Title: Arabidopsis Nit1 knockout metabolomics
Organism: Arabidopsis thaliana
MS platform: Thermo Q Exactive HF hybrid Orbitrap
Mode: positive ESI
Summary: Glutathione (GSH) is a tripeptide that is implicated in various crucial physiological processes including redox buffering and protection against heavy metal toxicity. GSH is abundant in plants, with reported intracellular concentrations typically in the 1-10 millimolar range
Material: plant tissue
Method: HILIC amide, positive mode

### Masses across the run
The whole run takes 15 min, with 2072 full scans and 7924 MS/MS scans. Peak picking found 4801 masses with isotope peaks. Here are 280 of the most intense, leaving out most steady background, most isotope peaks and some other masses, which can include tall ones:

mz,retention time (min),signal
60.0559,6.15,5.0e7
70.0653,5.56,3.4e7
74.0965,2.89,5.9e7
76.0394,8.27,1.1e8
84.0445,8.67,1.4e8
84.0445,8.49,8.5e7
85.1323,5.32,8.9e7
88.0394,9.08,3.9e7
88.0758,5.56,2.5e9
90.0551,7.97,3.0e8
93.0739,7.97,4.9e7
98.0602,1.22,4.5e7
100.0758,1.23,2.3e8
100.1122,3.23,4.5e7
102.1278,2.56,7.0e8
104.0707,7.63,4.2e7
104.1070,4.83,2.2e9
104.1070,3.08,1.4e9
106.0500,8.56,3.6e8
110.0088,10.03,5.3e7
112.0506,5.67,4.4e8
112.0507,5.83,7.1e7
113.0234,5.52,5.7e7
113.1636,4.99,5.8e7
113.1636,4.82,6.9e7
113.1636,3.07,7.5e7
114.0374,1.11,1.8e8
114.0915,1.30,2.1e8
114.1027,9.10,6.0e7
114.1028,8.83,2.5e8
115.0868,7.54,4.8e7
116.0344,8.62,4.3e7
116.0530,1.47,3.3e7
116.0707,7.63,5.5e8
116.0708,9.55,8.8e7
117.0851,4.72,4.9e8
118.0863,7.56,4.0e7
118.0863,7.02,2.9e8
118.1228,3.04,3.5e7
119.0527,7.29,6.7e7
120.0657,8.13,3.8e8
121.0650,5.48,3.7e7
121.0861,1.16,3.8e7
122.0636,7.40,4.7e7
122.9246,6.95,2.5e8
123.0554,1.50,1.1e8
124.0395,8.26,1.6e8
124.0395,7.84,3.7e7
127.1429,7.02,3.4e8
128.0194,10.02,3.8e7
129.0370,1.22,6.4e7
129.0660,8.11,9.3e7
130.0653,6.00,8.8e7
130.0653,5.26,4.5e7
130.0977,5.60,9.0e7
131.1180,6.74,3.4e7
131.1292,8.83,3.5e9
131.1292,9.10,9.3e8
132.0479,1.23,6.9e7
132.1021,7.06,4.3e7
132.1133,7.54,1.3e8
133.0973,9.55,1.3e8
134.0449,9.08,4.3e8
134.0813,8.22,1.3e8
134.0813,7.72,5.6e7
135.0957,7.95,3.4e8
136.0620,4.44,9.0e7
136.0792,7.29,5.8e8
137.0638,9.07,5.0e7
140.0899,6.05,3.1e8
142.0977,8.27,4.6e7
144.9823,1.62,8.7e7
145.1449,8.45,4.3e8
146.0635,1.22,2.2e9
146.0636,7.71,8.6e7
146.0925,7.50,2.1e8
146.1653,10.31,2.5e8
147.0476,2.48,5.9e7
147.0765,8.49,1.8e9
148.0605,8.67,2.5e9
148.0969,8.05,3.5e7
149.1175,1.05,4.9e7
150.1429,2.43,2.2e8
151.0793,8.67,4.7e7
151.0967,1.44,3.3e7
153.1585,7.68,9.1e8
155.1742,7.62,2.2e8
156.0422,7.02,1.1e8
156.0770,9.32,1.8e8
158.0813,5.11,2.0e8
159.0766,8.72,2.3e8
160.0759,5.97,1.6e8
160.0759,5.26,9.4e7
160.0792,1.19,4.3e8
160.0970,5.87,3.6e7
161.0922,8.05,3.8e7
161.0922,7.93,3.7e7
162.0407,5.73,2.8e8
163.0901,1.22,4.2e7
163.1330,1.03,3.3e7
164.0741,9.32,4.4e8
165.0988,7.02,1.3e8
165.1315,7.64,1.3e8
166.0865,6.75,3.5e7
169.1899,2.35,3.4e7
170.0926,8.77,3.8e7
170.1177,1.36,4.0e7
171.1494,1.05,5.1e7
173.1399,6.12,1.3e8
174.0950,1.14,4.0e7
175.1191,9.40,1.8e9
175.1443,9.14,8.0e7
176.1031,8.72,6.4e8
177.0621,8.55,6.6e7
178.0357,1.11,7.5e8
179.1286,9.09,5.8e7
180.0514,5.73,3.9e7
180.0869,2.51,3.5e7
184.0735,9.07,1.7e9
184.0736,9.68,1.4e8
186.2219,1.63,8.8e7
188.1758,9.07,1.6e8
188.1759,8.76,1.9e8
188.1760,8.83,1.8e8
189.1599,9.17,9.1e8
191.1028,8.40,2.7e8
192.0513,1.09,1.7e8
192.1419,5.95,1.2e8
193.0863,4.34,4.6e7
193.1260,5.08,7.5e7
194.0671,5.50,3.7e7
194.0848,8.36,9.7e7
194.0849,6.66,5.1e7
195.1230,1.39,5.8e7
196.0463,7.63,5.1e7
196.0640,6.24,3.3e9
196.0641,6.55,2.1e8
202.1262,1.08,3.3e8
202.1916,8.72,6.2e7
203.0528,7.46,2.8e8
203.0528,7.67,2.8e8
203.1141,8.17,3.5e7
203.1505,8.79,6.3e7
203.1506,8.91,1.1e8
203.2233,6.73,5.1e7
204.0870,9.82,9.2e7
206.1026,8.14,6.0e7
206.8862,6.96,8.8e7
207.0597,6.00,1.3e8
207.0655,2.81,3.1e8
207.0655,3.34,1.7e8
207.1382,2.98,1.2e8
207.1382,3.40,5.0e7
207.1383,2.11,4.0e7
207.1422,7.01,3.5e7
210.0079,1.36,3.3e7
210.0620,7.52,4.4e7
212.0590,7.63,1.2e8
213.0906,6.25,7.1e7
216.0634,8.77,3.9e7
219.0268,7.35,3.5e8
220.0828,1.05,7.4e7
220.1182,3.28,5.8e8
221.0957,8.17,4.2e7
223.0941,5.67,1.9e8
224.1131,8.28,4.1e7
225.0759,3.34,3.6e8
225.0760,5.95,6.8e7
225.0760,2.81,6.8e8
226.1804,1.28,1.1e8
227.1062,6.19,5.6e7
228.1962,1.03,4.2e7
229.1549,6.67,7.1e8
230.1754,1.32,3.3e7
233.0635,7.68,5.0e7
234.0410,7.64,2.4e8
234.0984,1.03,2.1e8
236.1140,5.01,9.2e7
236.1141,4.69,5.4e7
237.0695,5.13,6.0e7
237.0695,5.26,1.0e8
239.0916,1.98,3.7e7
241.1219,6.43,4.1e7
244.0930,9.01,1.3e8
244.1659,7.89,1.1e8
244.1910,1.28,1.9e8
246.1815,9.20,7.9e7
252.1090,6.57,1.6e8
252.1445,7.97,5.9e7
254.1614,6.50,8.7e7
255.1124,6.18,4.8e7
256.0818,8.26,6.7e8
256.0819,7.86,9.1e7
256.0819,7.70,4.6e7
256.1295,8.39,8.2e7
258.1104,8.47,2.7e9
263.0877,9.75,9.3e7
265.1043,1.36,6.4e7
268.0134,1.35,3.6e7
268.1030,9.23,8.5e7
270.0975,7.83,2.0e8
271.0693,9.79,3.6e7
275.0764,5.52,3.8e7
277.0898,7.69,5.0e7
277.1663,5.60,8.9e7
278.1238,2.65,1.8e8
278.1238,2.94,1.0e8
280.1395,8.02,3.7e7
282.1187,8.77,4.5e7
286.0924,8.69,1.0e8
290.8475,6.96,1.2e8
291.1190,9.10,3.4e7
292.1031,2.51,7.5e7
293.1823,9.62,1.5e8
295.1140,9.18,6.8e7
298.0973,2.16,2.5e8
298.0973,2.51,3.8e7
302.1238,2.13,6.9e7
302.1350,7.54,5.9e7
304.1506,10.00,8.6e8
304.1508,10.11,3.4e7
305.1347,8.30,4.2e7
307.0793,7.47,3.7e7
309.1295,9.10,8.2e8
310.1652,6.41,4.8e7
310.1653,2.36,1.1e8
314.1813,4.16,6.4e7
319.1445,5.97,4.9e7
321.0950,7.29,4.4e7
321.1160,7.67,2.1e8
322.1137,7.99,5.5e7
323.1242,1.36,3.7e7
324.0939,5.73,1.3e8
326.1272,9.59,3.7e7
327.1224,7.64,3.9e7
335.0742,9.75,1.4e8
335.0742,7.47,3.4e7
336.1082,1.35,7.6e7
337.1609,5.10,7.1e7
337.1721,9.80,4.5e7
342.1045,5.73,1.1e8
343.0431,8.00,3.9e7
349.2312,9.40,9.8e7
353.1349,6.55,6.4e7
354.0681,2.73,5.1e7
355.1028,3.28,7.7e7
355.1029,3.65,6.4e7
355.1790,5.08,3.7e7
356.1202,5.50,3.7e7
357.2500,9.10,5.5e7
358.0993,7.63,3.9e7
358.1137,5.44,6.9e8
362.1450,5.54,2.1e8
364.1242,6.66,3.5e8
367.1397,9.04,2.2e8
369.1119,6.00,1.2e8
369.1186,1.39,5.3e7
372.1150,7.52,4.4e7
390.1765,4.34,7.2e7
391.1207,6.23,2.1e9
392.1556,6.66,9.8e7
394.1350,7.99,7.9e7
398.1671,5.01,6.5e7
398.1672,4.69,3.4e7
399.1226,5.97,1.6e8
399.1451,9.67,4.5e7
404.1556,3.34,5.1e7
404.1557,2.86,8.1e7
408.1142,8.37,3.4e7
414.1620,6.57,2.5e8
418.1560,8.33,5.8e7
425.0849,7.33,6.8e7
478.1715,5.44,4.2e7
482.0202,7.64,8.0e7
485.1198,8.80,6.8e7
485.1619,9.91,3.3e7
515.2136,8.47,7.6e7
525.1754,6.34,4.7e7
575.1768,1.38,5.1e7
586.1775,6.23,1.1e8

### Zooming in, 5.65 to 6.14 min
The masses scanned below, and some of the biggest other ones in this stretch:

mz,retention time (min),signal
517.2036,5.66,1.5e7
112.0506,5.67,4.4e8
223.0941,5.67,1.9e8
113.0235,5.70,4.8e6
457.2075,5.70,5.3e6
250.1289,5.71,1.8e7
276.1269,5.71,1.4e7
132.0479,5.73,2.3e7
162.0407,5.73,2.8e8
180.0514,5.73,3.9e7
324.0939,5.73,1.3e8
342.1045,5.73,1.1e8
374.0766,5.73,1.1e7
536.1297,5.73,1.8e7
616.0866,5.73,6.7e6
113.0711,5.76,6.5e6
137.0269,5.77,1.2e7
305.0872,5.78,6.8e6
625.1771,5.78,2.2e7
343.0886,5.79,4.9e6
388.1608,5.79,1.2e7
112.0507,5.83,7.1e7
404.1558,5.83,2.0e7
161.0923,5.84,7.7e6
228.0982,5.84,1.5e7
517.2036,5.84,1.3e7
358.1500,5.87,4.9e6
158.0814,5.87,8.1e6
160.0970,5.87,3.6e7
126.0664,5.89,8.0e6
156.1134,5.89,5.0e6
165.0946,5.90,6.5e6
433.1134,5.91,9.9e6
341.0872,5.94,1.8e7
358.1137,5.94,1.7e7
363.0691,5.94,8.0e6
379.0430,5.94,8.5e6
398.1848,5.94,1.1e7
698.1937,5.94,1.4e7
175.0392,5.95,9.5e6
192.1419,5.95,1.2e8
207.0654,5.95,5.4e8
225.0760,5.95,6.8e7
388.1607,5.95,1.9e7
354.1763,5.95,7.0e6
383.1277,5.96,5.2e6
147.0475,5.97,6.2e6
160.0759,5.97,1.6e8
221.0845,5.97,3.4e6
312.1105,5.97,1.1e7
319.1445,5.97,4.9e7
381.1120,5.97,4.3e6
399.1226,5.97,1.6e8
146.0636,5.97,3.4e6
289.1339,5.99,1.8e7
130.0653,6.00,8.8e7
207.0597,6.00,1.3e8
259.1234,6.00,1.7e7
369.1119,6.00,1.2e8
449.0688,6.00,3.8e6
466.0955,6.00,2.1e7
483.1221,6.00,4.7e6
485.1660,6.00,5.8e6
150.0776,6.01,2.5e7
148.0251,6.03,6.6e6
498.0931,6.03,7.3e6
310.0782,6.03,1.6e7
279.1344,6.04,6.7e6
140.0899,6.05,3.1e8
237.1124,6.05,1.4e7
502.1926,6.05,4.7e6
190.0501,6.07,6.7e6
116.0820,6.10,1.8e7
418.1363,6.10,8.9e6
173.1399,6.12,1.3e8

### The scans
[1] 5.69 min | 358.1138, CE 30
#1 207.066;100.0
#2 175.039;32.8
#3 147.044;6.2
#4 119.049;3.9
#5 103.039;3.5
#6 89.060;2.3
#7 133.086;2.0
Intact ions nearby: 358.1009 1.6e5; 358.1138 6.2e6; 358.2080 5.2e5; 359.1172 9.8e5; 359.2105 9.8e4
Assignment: Composition C15H20NO9+; not identified further.
Fragment ions: 147.044 C9H7O2+; 175.039 C10H7O3+; 207.066 C11H11O4+

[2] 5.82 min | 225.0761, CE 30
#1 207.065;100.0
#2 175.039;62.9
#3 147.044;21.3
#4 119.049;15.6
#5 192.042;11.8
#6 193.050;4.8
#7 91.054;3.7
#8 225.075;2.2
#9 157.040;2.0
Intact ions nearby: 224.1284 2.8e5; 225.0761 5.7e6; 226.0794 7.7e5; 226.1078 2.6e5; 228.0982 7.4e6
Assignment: Level 2: Sinapic acid | C11H12O5 | [M+H]+ | COc1cc(C=CC(=O)O)cc(OC)c1O No standard was run, so an isomer is possible. Class: Cinnamic acids and derivatives.
Fragment ions: 91.054 C7H7+ benzyl/tropylium; 119.049 C8H7O+; 147.044 C9H7O2+ coumaroyl acylium; 175.039 C10H7O3+; 192.042 C10H8O4+•; 193.050 C10H9O4+; 207.065 C11H11O4+; 225.075 precursor

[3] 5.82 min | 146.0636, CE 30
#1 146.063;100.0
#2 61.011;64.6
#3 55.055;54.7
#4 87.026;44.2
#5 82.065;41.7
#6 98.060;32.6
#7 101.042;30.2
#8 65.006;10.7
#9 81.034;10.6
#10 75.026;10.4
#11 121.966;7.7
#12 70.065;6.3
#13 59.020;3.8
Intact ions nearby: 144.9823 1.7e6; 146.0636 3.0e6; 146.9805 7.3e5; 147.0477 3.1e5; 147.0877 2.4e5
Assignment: Composition C6H12NOS+; not identified further. Class: Sulfoxides.
Fragment ions: 55.055 C4H7+; 61.011 C2H5S+; 65.006 CH5OS+; 70.065 C4H8N+; 75.026 C3H7S+; 81.034 C5H5O+; 82.065 C5H8N+; 87.026 C4H7S+; 98.060 C5H8NO+; 101.042 C5H9S+; 146.063 precursor

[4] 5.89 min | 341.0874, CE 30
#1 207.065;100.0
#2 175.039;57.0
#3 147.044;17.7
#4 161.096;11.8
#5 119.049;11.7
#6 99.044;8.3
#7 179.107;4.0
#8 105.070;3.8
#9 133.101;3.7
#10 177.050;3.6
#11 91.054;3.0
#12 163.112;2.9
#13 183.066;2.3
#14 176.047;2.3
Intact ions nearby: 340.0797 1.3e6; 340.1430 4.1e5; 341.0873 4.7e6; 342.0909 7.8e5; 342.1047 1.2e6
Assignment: Appears at about the same time as scan 1, and together they fit one molecule, C15H16O9, as [M+NH4]+ there and [M+H]+ here. [M+H]+ of C15H16O9. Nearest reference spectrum Sinapoyl malate, COc1cc(C=CC(=O)OC(CC(=O)O)C(=O)O)cc(OC)c1O; the fit is partial, so an isomer is as likely. Class: Cinnamic acids and derivatives.
Fragment ions: 91.054 C7H7+; 119.049 C8H7O+; 147.044 C9H7O2+; 175.039 C10H7O3+; 207.065 C11H11O4+

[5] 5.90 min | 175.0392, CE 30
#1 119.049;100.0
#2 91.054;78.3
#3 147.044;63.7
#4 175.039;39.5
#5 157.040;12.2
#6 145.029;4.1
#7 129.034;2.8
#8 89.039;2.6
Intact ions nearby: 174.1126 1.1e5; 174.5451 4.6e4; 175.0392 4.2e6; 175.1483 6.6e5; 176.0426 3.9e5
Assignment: Elutes with scan 2, which has this ion among its fragments, so it may be a piece formed before the scan. Without that clue: Composition C10H7O3+; not identified further. Possibly formed in the source.
Fragment ions: 91.054 C7H7+; 119.049 C8H7O+; 145.029 C9H5O2+; 147.044 C9H7O2+; 175.039 precursor

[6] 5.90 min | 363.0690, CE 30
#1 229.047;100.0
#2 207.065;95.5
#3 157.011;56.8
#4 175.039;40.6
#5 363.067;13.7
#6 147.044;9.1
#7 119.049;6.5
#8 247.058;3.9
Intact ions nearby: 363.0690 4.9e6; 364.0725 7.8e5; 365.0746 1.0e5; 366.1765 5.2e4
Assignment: Comes out with scan 4, and the two masses fit one molecule, C15H16O9, as [M+H]+ there and [M+Na]+ here. [M+Na]+ of C15H16O9, probably Sinapoyl malate, COc1cc(C=CC(=O)OC(CC(=O)O)C(=O)O)cc(OC)c1O. Class: Cinnamic acids and derivatives.
Fragment ions: 119.049 C8H7O+; 147.044 C9H7O2+ coumaroyl acylium; 157.011 C4H6NaO5+; 175.039 C10H7O3+; 207.065 C11H11O4+ from *C(=O)C=Cc1cc(OC)c(O)c(OC)c1; 229.047 C11H10NaO4+; 363.067 precursor
Chance of each structure for C15H16O9 [M+Na]+: Sinapoyl malate, COc1cc(C=CC(=O)OC(CC(=O)O)C(=O)O)cc(OC)c1O 0.83; something else 0.17

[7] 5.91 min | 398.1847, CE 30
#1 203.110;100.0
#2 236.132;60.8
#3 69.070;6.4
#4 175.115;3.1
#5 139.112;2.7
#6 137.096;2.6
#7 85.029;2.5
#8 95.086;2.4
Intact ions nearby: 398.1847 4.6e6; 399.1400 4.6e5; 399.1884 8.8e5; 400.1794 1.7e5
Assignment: Tentative composition C16H32NO8S+.
Fragment ions: 69.070 C5H9+; 203.110 C10H19O2S+; 236.132 C10H22NO3S+

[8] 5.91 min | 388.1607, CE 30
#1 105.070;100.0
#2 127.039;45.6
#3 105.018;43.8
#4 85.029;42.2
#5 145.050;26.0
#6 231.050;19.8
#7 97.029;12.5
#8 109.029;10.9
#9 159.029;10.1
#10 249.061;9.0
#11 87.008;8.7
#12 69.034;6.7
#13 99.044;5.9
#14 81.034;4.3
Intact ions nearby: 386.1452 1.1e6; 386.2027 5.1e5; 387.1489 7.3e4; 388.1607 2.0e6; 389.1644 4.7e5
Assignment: C17H26NO9+; most likely C17H22O9 as [M+NH4]+. No structure assigned.
Fragment ions: 69.034 C4H5O+; 81.034 C5H5O+; 85.029 C4H5O2+; 87.008 C3H3O3+; 97.029 C5H5O2+; 99.044 C5H7O2+; 105.018 C3H5O4+; 105.070 C8H9+; 109.029 C6H5O2+; 127.039 C6H7O3+; 145.050 C6H9O4+; 159.029 C6H7O5+; 231.050 C9H11O7+; 249.061 C9H13O8+
Chance of each structure for C17H22O9 [M+NH4]+: CC(OC1OC(COC(=O)CC(=O)O)C(O)C(O)C1O)c1ccccc1 (in silico) 0.19; O=C(O)CC(=O)OCC1OC(OCCc2ccccc2)C(O)C(O)C1O (in silico) 0.03; something else 0.78

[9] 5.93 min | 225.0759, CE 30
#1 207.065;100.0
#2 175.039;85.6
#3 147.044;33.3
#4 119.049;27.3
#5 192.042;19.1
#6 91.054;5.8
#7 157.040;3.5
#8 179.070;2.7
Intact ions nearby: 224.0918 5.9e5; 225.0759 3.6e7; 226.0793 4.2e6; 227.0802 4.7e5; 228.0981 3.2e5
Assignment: Neutral formula C11H12O5 ([M+H]+); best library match Sinapic acid, SMILES COc1cc(C=CC(=O)O)cc(OC)c1O.
Fragment ions: 91.054 C7H7+ benzyl/tropylium; 119.049 C8H7O+; 147.044 C9H7O2+ coumaroyl acylium; 175.039 C10H7O3+; 179.070 C10H11O3+; 192.042 C10H8O4+•; 207.065 C11H11O4+

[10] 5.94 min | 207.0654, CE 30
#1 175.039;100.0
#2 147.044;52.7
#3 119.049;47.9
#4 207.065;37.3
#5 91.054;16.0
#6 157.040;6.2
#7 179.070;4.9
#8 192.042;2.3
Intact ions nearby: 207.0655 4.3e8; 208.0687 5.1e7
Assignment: Comes out with scan 2, and the two masses fit one molecule, C11H12O5, as [M+H]+ there and [M+H-H2O]+ here. So this ion is probably C11H11O4+.
Fragment ions: 91.054 C7H7+; 119.049 C8H7O+; 147.044 C9H7O2+; 175.039 C10H7O3+; 179.070 C10H11O3+; 207.065 precursor

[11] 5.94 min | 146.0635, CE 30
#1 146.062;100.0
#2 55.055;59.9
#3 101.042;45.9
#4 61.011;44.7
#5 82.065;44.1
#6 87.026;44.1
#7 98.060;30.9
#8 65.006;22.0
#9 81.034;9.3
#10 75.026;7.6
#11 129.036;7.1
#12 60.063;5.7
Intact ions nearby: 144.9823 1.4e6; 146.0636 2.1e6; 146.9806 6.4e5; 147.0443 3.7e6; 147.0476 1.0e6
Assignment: Composition C6H12NOS+; not identified further. Class: Sulfoxides.
Fragment ions: 55.055 C4H7+; 61.011 C2H5S+; 65.006 CH5OS+; 75.026 C3H7S+; 81.034 C5H5O+; 82.065 C5H8N+; 87.026 C4H7S+; 98.060 C5H8NO+; 101.042 C5H9S+; 129.036 C6H9OS+; 146.062 precursor

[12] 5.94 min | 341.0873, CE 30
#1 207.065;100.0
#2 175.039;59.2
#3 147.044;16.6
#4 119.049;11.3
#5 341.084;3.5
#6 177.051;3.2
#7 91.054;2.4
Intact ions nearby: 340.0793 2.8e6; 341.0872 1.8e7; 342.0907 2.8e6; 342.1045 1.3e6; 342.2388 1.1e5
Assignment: Appears at about the same time as scan 6, and the two masses fit one molecule, C15H16O9, as [M+Na]+ there and [M+H]+ here. C15H16O9, [M+H]+: Sinapoyl malate or an isomer (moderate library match). COc1cc(C=CC(=O)OC(CC(=O)O)C(=O)O)cc(OC)c1O.
Fragment ions: 91.054 C7H7+; 119.049 C8H7O+; 147.044 C9H7O2+; 175.039 C10H7O3+; 207.065 C11H11O4+; 341.084 precursor

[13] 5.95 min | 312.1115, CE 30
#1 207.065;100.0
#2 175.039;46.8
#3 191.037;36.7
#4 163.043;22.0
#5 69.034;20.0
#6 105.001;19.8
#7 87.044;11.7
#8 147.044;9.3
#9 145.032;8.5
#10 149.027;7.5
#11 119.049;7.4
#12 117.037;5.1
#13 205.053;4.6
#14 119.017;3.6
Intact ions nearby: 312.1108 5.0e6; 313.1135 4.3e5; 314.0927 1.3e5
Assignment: Tentative composition C11H22NO7S+.
Fragment ions: 69.034 C4H5O+; 87.044 C4H7O2+; 105.001 C3H5O2S+; 117.037 C5H9OS+; 119.049 C8H7O+; 145.032 C6H9O2S+; 147.044 C9H7O2+; 149.027 C5H9O3S+; 163.043 C6H11O3S+; 175.039 C10H7O3+; 191.037 C7H11O4S+; 205.053 C8H13O4S+; 207.065 C11H11O4+

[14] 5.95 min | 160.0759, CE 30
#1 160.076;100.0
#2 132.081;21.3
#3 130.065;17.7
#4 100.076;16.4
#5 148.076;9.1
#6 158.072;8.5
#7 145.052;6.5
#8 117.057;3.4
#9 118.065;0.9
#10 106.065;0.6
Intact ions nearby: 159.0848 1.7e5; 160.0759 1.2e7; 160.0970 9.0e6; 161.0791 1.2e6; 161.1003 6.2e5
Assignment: Composition C10H10NO+; not identified further. Class: Indoles and derivatives.
Fragment ions: 117.057 C8H7N+•; 118.065 C8H8N+; 130.065 C9H8N+; 132.081 C9H10N+; 145.052 C9H7NO+•

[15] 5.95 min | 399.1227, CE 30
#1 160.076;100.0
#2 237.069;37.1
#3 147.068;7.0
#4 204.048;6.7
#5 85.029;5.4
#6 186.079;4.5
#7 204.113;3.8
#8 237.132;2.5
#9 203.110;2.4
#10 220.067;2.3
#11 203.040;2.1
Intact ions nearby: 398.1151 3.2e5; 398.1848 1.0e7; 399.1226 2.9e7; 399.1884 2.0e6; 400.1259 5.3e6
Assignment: C17H23N2O7S+; most likely C17H22N2O7S as [M+H]+. No structure assigned.
Fragment ions: 85.029 C4H5O2+; 160.076 C10H10NO+; 204.048 C11H10NOS+; 237.069 C11H13N2O2S+
Chance of each structure for C17H22N2O7S [M+H]+: COc1cccc2[nH]cc(CC(=NO)SC3OC(CO)C(O)C(O)C3O)c12 0.49; something else 0.51

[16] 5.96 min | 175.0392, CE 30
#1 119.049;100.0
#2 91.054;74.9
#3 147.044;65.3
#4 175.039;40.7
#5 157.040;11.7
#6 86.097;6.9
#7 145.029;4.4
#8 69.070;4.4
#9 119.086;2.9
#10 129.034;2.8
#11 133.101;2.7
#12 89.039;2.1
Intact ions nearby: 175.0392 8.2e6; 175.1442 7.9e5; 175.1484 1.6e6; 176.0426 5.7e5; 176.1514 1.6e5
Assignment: Comes out with scan 2, whose fragments include this mass, so it may be a piece formed before the scan. Without that clue: Composition C10H7O3+; not identified further. Possibly formed in the source.
Fragment ions: 91.054 C7H7+; 119.049 C8H7O+; 145.029 C9H5O2+; 147.044 C9H7O2+; 175.039 precursor

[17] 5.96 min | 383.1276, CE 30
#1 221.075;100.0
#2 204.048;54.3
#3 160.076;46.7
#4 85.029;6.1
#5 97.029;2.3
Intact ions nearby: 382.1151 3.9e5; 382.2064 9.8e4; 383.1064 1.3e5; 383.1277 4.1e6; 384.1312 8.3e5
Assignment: C17H23N2O6S+; most likely C17H22N2O6S as [M+H]+. No structure assigned.
Fragment ions: 85.029 C4H5O2+; 160.076 C10H10NO+; 204.048 C11H10NOS+; 221.075 C11H13N2OS+

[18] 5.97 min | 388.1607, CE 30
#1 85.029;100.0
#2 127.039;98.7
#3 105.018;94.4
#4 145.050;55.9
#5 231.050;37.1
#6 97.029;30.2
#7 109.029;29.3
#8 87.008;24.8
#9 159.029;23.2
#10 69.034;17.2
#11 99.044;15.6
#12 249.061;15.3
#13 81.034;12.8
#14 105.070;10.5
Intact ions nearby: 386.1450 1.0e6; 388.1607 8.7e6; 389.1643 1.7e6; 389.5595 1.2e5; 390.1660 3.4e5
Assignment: C17H26NO9+; most likely C17H22O9 as [M+NH4]+. No structure assigned. Class: Organooxygen compounds.
Fragment ions: 69.034 C4H5O+; 81.034 C5H5O+; 85.029 C4H5O2+; 87.008 C3H3O3+; 97.029 C5H5O2+; 99.044 C5H7O2+; 105.018 C3H5O4+; 105.070 C8H9+; 109.029 C6H5O2+; 127.039 C6H7O3+; 145.050 C6H9O4+; 159.029 C6H7O5+; 231.050 C9H11O7+; 249.061 C9H13O8+
Chance of each structure for C17H22O9 [M+NH4]+: O=C(O)CC(=O)OCC1OC(OCCc2ccccc2)C(O)C(O)C1O (in silico) 0.15; something else 0.85

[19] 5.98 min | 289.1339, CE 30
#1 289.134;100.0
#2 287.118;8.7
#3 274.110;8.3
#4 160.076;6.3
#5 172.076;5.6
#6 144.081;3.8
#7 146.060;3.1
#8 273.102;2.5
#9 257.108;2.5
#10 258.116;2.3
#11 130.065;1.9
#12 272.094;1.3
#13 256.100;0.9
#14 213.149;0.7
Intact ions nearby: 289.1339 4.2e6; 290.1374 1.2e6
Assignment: C19H17N2O+; most likely C19H16N2O as [M+H]+. No structure assigned.
Fragment ions: 130.065 C9H8N+; 144.081 C10H10N+; 146.060 C9H8NO+; 160.076 C10H10NO+; 172.076 C11H10NO+; 256.100 C18H12N2+•; 257.108 C18H13N2+; 258.116 C18H14N2+•; 273.102 C18H13N2O+; 274.110 C18H14N2O+•; 289.134 precursor

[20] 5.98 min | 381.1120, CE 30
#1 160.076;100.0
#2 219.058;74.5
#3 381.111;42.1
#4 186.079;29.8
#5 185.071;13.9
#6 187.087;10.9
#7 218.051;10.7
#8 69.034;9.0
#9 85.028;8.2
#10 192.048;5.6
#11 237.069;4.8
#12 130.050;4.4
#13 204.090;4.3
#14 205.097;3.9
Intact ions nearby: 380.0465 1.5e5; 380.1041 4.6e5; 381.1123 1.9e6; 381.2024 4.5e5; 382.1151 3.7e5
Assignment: Composition C17H21N2O6S+; not identified further. This ion alone may not settle the call.
Fragment ions: 69.034 C4H5O+; 85.028 C4H5O2+; 130.050 C5H8NO3+; 160.076 C10H10NO+; 185.071 C11H9N2O+; 186.079 C11H10N2O+•; 187.087 C11H11N2O+; 192.048 C10H10NOS+; 218.051 C11H10N2OS+•; 219.058 C11H11N2OS+; 237.069 C11H13N2O2S+; 381.111 precursor

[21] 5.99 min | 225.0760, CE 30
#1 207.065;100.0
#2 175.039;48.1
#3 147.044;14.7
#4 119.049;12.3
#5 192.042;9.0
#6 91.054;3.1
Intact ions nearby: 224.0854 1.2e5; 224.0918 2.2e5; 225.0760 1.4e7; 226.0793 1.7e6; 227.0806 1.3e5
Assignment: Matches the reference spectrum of Sinapic acid. Formula C11H12O5, ion [M+H]+, structure COc1cc(C=CC(=O)O)cc(OC)c1O.
Fragment ions: 91.054 C7H7+ benzyl/tropylium; 119.049 C8H7O+; 147.044 C9H7O2+ coumaroyl acylium; 175.039 C10H7O3+; 207.065 C11H11O4+

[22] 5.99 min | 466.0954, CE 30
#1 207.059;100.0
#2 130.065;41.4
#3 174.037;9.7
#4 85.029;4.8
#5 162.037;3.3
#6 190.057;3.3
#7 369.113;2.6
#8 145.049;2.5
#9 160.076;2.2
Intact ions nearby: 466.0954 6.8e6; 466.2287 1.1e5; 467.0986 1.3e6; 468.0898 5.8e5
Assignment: C16H24N3O9S2+; most likely C16H20N2O9S2 as [M+NH4]+. No structure assigned.
Fragment ions: 85.029 C4H5O2+; 130.065 C9H8N+; 174.037 C10H8NS+; 207.059 C10H11N2OS+

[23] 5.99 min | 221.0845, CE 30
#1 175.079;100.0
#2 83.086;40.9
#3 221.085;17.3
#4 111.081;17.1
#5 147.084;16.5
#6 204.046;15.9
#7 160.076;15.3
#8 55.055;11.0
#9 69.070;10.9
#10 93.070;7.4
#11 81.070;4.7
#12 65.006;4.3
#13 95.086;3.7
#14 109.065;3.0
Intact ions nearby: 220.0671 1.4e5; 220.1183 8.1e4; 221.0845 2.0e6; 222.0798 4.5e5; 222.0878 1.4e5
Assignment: C9H17O4S+; most likely C9H16O4S as [M+H]+. No structure assigned.
Fragment ions: 55.055 C4H7+; 65.006 CH5OS+; 69.070 C5H9+; 81.070 C6H9+; 83.086 C6H11+; 93.070 C7H9+; 111.081 C7H11O+; 147.084 C7H15OS+; 175.079 C8H15O2S+; 221.085 precursor
Chance of each structure for C9H16O4S [M+H]+: CS(=O)CCCCCCC(=O)C(=O)O (in silico) 0.16; something else 0.84

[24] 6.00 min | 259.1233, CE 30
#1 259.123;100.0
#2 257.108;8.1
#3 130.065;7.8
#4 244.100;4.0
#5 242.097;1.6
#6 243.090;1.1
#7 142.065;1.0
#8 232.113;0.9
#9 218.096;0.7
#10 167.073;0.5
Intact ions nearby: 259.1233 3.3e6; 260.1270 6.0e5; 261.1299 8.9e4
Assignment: Composition C18H15N2+; not identified further.
Fragment ions: 130.065 C9H8N+; 142.065 C10H8N+; 232.113 C17H14N+; 242.097 C18H12N+; 244.100 C17H12N2+•; 259.123 precursor

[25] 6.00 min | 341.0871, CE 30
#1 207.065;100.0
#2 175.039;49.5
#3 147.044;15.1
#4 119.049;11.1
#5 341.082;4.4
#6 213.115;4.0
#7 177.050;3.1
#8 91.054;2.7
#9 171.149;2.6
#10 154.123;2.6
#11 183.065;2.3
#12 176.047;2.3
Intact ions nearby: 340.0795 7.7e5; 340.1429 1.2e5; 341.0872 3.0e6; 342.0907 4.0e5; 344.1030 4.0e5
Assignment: Appears at about the same time as scan 6, and together they fit one molecule, C15H16O9, as [M+Na]+ there and [M+H]+ here. [M+H]+ of C15H16O9. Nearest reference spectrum Sinapoyl malate, COc1cc(C=CC(=O)OC(CC(=O)O)C(=O)O)cc(OC)c1O; the fit is partial, so an isomer is as likely. Class: Phenylpropanoids and polyketides > Cinnamic acids and derivatives.
Fragment ions: 91.054 C7H7+; 119.049 C8H7O+; 147.044 C9H7O2+; 175.039 C10H7O3+; 207.065 C11H11O4+

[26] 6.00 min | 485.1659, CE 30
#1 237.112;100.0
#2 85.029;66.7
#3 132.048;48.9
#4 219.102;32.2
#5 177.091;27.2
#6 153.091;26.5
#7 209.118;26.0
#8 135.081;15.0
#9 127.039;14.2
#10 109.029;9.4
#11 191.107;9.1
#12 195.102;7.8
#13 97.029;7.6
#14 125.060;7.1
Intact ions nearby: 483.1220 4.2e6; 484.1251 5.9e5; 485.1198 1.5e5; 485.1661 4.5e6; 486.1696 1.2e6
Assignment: C22H29O12+; most likely C22H28O12 as [M+H]+. No structure assigned.
Fragment ions: 85.029 C4H5O2+; 97.029 C5H5O2+; 109.029 C6H5O2+; 125.060 C7H9O2+; 127.039 C6H7O3+; 135.081 C9H11O+; 153.091 C9H13O2+; 177.091 C11H13O2+; 191.107 C12H15O2+; 195.102 C11H15O3+; 209.118 C12H17O3+; 219.102 C13H15O3+; 237.112 C13H17O4+

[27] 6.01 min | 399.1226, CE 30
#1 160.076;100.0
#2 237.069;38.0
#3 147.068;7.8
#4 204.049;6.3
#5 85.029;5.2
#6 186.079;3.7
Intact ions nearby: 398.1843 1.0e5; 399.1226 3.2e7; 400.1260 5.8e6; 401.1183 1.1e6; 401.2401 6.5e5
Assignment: C17H23N2O7S+; most likely C17H22N2O7S as [M+H]+. No structure assigned.
Fragment ions: 85.029 C4H5O2+; 160.076 C10H10NO+; 204.049 C11H10NOS+; 237.069 C11H13N2O2S+
Chance of each structure for C17H22N2O7S [M+H]+: COc1cccc2[nH]cc(CC(=NO)SC3OC(CO)C(O)C(O)C3O)c12 0.49; something else 0.51

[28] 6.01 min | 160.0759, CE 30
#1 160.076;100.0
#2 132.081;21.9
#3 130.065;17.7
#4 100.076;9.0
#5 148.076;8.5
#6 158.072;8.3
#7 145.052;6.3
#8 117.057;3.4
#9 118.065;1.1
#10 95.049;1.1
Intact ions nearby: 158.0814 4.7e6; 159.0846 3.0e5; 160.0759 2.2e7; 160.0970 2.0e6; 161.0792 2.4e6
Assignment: Comes out with scan 15, whose fragments include this mass, so it may be a piece formed before the scan. Without that clue: Composition C10H10NO+; not identified further. Class: Indoles and derivatives.
Fragment ions: 95.049 C6H7O+; 117.057 C8H7N+•; 118.065 C8H8N+; 130.065 C9H8N+; 132.081 C9H10N+; 145.052 C9H7NO+•

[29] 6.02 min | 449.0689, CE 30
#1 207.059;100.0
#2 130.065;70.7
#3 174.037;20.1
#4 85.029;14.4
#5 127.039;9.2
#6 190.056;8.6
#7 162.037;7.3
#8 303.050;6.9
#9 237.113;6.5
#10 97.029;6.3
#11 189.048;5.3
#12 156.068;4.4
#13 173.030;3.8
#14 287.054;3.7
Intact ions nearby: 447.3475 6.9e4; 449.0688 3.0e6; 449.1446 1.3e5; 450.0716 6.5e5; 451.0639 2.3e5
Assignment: Comes out with scan 22, and the two masses fit one molecule, C16H20N2O9S2, as [M+NH4]+ there and [M+H]+ here. Putatively Indolylmethyl glucosinolate (C16H20N2O9S2, [M+H]+): O=S(=O)(O)ON=C(Cc1c[nH]c2ccccc12)SC1OC(CO)C(O)C(O)C1O Regioisomers cannot be ruled out by MS2.
Fragment ions: 85.029 C4H5O2+; 97.029 C5H5O2+; 127.039 C6H7O3+; 130.065 C9H8N+ indolylmethyl (quinolinium); 162.037 C9H8NS+; 174.037 C10H8NS+; 189.048 C10H9N2S+; 207.059 C10H11N2OS+

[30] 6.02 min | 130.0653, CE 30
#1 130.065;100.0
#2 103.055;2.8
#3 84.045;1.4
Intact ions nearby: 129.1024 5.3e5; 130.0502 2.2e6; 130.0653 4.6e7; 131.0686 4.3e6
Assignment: Composition C9H8N+; not identified further.
Fragment ions: 103.055 C8H7+; 130.065 precursor

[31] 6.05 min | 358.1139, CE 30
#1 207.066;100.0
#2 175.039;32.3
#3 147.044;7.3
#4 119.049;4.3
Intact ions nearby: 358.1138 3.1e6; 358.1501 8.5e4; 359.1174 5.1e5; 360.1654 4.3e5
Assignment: Comes out with scan 6, and together they fit one molecule, C15H16O9, as [M+Na]+ there and [M+NH4]+ here. So this ion is probably C15H20NO9+.
Fragment ions: 119.049 C8H7O+; 147.044 C9H7O2+; 175.039 C10H7O3+; 207.066 C11H11O4+

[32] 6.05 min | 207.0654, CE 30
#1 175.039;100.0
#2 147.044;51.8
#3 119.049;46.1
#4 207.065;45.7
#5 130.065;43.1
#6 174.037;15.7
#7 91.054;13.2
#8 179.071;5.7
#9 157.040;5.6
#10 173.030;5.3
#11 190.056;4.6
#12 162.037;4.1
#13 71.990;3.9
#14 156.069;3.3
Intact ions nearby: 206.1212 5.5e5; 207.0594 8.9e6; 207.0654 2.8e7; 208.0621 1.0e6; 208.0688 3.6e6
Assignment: This mass peaks at the same time as that of scan 2, and the two masses fit one molecule, C11H12O5, as [M+H]+ there and [M+H-H2O]+ here. The ion is then C11H11O4+.
Fragment ions: 91.054 C7H7+; 119.049 C8H7O+; 147.044 C9H7O2+; 175.039 C10H7O3+; 179.071 C10H11O3+; 207.065 precursor

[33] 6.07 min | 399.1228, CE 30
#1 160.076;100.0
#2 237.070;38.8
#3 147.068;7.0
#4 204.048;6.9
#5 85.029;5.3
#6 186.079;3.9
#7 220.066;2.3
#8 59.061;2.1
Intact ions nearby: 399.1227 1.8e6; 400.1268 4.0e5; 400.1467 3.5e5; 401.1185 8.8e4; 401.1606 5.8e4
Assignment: C17H23N2O7S+; most likely C17H22N2O7S as [M+H]+. No structure assigned.
Fragment ions: 85.029 C4H5O2+; 160.076 C10H10NO+; 204.048 C11H10NOS+; 237.070 C11H13N2O2S+
Chance of each structure for C17H22N2O7S [M+H]+: COc1cccc2[nH]cc(CC(=NO)SC3OC(CO)C(O)C(O)C3O)c12 0.49; something else 0.51

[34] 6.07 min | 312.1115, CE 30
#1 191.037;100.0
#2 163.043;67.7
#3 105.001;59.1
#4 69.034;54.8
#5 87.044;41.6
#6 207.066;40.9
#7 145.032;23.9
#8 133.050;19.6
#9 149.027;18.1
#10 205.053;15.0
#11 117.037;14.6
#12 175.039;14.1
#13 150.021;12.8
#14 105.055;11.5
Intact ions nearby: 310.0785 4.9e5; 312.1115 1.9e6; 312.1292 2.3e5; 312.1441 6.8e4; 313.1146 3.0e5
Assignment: Tentative composition C11H22NO7S+.
Fragment ions: 69.034 C4H5O+; 87.044 C4H7O2+; 105.001 C3H5O2S+; 105.055 C4H9O3+; 117.037 C5H9OS+; 133.050 C5H9O4+; 145.032 C6H9O2S+; 149.027 C5H9O3S+; 163.043 C6H11O3S+; 175.039 C10H7O3+; 191.037 C7H11O4S+; 205.053 C8H13O4S+; 207.066 C11H11O4+

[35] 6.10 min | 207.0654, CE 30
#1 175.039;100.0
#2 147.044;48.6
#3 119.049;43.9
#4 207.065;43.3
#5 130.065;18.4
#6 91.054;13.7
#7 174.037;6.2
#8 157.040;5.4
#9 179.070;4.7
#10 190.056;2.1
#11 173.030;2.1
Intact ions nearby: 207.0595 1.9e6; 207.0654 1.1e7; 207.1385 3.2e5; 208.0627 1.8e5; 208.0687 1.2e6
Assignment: This mass peaks at the same time as that of scan 2, and together they fit one molecule, C11H12O5, as [M+H]+ there and [M+H-H2O]+ here. So this ion is probably C11H11O4+.
Fragment ions: 91.054 C7H7+; 119.049 C8H7O+; 147.044 C9H7O2+; 175.039 C10H7O3+; 179.070 C10H11O3+; 207.065 precursor

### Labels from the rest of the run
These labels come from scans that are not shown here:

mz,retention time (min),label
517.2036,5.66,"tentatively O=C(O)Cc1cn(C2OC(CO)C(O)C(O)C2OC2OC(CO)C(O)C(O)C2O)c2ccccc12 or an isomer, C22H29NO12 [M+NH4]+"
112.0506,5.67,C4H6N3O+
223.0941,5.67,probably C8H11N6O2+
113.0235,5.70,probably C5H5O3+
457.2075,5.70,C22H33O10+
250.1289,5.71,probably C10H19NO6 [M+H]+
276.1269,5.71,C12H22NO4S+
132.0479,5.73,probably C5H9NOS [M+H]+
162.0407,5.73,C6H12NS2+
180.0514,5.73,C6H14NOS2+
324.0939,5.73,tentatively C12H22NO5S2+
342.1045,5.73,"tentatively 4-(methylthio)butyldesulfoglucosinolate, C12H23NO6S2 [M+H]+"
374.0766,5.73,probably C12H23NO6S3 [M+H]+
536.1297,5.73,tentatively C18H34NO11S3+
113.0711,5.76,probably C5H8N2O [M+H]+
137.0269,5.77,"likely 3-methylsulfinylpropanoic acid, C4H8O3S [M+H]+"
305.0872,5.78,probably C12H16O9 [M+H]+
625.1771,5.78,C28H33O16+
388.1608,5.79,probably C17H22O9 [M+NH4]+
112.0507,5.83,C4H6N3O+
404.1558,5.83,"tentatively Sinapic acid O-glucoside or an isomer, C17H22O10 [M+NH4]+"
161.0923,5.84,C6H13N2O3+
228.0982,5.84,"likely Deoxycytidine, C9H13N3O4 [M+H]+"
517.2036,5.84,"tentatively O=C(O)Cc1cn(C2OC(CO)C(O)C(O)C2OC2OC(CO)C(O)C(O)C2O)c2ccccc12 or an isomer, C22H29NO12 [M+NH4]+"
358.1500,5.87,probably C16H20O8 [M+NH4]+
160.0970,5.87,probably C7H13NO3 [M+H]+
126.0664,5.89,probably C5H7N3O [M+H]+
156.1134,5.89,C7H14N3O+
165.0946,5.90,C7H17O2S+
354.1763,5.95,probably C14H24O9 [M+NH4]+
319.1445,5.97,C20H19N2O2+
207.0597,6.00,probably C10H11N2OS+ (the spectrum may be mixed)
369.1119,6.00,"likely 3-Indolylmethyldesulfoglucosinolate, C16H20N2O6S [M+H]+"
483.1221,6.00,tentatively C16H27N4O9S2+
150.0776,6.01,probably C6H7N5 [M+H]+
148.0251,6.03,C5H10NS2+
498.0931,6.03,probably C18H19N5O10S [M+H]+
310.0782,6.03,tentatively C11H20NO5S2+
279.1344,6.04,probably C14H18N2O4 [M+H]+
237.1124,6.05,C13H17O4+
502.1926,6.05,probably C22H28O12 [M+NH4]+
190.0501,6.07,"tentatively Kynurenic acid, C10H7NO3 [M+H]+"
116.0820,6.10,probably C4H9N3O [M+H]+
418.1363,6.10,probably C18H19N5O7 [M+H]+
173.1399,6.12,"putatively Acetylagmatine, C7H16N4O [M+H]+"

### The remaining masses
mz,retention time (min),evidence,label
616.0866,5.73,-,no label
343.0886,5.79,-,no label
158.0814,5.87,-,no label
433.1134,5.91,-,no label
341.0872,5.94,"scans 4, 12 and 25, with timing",probably [M+H]+ of the molecule that gives 363.0691 (likely Sinapoyl malate)
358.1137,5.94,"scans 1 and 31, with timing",probably [M+NH4]+ of the molecule that gives 363.0691 (likely Sinapoyl malate)
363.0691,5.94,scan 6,"likely Sinapoyl malate, C15H16O9 [M+Na]+"
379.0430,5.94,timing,probably [M+K]+ of the molecule that gives 363.0691 (likely Sinapoyl malate)
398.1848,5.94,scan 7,tentatively C16H32NO8S+
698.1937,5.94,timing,probably [2M+NH4]+ of the molecule that gives 363.0691 (likely Sinapoyl malate)
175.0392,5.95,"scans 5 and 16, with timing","C10H7O3+, probably an in-source fragment of the molecule that gives 225.0760 (putatively Sinapic acid)"
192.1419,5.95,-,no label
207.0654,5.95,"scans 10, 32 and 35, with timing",probably [M+H-H2O]+ of the molecule that gives 225.0760 (putatively Sinapic acid)
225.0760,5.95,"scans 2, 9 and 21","putatively Sinapic acid, C11H12O5 [M+H]+"
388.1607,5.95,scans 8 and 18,probably C17H22O9 [M+NH4]+
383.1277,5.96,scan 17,probably C17H22N2O6S [M+H]+
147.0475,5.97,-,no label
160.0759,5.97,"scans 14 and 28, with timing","C10H10NO+, probably an in-source fragment of the molecule that gives 399.1226 (C17H22N2O7S)"
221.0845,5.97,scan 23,probably C9H16O4S [M+H]+
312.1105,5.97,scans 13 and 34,tentatively C11H22NO7S+
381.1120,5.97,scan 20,probably C17H21N2O6S+
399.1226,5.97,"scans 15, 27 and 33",probably C17H22N2O7S [M+H]+
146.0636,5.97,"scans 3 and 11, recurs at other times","C6H12NOS+ (perhaps background, or a peak's tail)"
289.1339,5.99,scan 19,probably C19H16N2O [M+H]+
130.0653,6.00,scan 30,C9H8N+
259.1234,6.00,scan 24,C18H15N2+
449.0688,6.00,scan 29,"putatively Indolylmethyl glucosinolate, C16H20N2O9S2 [M+H]+"
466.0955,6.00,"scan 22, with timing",probably [M+NH4]+ of the molecule that gives 449.0688 (putatively Indolylmethyl glucosinolate)
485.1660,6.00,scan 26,probably C22H28O12 [M+H]+
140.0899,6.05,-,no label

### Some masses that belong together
- At 5.94 min, 5 masses probably come from one molecule, likely Sinapoyl malate (C15H16O9): 363.0691 [M+Na]+, 341.0872 [M+H]+, 358.1137 [M+NH4]+, 379.0430 [M+K]+ and 698.1937 [2M+NH4]+.
- At 5.95 min, 3 masses probably come from one molecule, putatively Sinapic acid (C11H12O5): 225.0760 [M+H]+, 207.0654 [M+H-H2O]+ and 175.0392 fragment.
- At 5.97 min, 2 masses probably come from one molecule, C17H22N2O7S: 399.1226 [M+H]+ and 160.0759 fragment.
- At 6.00 min, 2 masses probably come from one molecule, putatively Indolylmethyl glucosinolate (C16H20N2O9S2): 449.0688 [M+H]+ and 466.0955 [M+NH4]+.